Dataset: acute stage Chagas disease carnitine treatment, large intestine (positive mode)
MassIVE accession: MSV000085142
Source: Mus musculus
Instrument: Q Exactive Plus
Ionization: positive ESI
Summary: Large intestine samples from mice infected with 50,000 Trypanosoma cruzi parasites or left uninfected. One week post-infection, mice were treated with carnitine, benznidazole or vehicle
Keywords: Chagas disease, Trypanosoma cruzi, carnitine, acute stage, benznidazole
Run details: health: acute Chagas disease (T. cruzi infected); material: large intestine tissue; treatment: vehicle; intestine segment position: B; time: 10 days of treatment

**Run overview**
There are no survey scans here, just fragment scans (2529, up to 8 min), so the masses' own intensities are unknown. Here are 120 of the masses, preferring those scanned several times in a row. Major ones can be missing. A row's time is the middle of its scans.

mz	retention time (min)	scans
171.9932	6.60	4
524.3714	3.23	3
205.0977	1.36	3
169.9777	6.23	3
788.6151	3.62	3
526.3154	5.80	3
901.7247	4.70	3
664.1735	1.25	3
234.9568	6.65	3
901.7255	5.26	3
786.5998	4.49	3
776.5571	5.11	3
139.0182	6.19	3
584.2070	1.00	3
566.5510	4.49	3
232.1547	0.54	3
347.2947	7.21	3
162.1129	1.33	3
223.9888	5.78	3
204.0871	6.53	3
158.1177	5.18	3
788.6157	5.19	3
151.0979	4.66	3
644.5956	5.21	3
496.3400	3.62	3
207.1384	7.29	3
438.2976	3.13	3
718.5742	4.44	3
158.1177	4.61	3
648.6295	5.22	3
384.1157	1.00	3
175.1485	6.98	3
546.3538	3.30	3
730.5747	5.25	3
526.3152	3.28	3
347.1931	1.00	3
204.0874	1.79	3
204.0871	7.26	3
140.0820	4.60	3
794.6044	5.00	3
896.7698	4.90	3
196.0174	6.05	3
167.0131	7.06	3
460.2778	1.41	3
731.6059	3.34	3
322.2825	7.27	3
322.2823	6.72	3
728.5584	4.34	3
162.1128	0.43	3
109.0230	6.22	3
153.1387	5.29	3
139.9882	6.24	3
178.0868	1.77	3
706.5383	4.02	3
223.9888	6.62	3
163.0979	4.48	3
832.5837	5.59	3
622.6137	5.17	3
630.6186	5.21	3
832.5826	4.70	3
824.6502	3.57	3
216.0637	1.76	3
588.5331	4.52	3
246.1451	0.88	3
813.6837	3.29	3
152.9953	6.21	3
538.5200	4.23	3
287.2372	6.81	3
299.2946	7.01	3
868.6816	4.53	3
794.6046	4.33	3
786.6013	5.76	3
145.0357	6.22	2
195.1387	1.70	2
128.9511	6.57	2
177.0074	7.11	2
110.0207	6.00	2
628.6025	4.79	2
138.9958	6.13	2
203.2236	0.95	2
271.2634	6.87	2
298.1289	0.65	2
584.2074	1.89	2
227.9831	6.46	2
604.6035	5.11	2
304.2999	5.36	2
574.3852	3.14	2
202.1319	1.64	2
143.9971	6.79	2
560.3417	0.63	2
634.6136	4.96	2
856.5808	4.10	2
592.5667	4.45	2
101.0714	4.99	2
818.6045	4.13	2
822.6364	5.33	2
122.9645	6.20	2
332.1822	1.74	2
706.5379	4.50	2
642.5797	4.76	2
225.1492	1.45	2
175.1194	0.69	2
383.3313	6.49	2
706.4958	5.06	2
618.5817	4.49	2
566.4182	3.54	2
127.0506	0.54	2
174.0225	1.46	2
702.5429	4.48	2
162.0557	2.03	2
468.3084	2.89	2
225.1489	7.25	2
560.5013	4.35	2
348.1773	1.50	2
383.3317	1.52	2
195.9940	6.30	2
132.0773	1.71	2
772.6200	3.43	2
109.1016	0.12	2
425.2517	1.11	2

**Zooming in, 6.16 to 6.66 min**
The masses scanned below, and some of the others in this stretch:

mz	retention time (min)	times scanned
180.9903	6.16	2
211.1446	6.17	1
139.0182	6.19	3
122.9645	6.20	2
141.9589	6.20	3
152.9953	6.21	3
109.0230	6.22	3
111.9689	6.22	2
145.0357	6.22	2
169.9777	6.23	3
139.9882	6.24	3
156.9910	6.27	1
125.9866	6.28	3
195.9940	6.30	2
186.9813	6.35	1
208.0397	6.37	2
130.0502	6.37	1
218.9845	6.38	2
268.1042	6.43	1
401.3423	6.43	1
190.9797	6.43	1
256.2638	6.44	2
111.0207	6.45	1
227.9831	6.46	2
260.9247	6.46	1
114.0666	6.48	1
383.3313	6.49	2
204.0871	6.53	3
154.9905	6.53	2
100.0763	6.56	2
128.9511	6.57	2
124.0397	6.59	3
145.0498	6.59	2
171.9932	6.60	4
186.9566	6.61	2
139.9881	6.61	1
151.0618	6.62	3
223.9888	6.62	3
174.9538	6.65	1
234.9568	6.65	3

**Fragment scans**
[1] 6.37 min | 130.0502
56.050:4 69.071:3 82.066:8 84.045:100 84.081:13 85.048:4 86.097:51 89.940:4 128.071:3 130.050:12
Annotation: Likely Pyroglutamic acid, O=C1CCC(C(=O)O)N1 or a close isomer (C5H7NO3, [M+H]+). (p = 0.78). Likely class: Carboxylic acids and derivatives.
Possible structures for C5H7NO3 [M+H]+ (probability): Pyroglutamic acid, O=C1CCC(C(=O)O)N1, p=0.44; 4-hydroxy-2,3-dihydro-1H-pyrrole-2-carboxylic acid, O=C(O)C1CC(O)=CN1, p=0.03; not listed, p=0.53
Assigned peaks: 130.050 C5H8NO3+ (precursor); 84.045 C4H6NO+ loss of CH2O2; 56.050 C3H6N+ loss of C2H2O3

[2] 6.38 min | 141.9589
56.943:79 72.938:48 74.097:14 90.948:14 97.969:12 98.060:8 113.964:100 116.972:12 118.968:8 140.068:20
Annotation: Reads as iron adduct ion (FeC3H4NO2+). (p = 0.97)

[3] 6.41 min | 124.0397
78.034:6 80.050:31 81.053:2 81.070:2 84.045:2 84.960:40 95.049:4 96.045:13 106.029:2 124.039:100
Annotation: Ion formula C6H6NO2+; adduct and structure open. (p = 1.00).
Assigned peaks: 124.039 C6H6NO2+ (precursor); 106.029 C6H4NO+ loss of H2O; 96.045 C5H6NO+ loss of CO; 80.050 C5H6N+ loss of CO2; 78.034 C5H4N+ loss of CH2O2

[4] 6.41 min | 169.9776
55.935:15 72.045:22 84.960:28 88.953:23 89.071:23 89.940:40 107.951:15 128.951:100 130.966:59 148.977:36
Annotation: Likely inorganic or metal-containing ion. (p = 0.80)

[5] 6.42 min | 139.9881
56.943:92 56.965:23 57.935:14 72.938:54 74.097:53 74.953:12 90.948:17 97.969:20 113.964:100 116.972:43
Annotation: Likely inorganic or metal-containing ion. (p = 0.80)

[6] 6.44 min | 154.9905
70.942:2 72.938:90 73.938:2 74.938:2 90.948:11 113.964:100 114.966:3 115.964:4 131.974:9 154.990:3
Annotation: Likely inorganic or metal-containing ion. (p = 0.80)

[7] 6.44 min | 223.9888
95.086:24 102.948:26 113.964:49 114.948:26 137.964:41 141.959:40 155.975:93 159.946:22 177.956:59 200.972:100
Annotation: Likely inorganic or metal-containing ion. (p = 0.65)

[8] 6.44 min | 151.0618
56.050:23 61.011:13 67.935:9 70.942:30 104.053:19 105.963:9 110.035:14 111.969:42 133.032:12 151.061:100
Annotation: Ion formula probably C6H7N4O+.

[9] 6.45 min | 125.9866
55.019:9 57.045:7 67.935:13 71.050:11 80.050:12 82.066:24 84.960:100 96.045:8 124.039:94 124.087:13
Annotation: No confident formula. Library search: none.

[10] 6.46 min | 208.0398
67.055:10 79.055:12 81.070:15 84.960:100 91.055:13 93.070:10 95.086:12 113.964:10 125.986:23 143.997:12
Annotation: Likely inorganic or metal-containing ion. A better scan would help confirm this. (p = 0.78)

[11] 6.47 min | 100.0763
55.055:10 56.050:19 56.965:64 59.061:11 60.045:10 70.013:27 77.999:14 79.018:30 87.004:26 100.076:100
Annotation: Ion formula probably C5H10NO+. A better scan would help confirm this.

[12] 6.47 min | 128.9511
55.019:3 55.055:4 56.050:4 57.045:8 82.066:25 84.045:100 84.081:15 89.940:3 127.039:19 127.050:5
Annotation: No confident formula. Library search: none.

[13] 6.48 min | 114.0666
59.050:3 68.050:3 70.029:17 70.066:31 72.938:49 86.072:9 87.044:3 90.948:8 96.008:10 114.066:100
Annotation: Ion formula probably C4H8N3O+.

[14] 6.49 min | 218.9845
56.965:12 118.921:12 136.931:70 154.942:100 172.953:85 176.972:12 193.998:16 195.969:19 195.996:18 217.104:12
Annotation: Likely inorganic or metal-containing ion. A better scan would help confirm this. (p = 0.78)

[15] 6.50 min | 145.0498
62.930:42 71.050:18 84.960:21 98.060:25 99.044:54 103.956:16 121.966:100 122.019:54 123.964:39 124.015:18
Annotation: Ion formula C6H9O4+; adduct and structure open. Much of the strong signal is not assigned to this ion.

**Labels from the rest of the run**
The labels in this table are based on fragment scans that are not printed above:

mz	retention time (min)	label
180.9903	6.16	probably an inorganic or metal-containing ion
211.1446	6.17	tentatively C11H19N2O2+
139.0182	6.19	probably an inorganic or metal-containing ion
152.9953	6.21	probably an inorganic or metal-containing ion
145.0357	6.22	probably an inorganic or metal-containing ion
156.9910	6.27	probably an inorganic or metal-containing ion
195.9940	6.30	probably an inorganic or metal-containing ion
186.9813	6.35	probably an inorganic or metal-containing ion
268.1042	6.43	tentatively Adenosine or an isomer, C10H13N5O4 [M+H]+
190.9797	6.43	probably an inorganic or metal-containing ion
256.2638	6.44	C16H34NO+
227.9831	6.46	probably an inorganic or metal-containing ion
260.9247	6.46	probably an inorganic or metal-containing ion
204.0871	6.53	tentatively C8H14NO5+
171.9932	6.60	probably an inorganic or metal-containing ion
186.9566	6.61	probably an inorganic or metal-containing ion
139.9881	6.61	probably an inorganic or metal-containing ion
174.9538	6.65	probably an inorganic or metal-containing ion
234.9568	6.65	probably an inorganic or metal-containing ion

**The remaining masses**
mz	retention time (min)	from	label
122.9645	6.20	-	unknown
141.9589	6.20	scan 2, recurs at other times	probably an iron adduct ion (perhaps background, or a peak's tail)
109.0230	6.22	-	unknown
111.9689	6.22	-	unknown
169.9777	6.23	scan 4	probably an inorganic or metal-containing ion
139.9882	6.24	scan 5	probably an inorganic or metal-containing ion
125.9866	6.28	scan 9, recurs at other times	unknown (perhaps background, or a peak's tail)
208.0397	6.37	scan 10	probably an inorganic or metal-containing ion
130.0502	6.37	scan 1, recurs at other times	likely Pyroglutamic acid or an isomer, C5H7NO3 [M+H]+ (perhaps background, or a peak's tail)
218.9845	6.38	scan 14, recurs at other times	probably an inorganic or metal-containing ion (perhaps background, or a peak's tail)
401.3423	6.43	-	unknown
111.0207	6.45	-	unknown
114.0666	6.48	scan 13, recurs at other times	tentatively C4H8N3O+ (perhaps background, or a peak's tail)
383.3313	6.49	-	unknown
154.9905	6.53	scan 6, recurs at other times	probably an inorganic or metal-containing ion (perhaps background, or a peak's tail)
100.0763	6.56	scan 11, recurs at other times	tentatively C5H10NO+ (perhaps background, or a peak's tail)
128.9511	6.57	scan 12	unknown
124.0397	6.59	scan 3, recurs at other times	C6H6NO2+ (perhaps background, or a peak's tail)
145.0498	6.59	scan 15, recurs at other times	probably C6H9O4+ (the spectrum may be mixed) (perhaps background, or a peak's tail)
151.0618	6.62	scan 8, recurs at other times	tentatively C6H7N4O+ (perhaps background, or a peak's tail)
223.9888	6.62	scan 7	probably an inorganic or metal-containing ion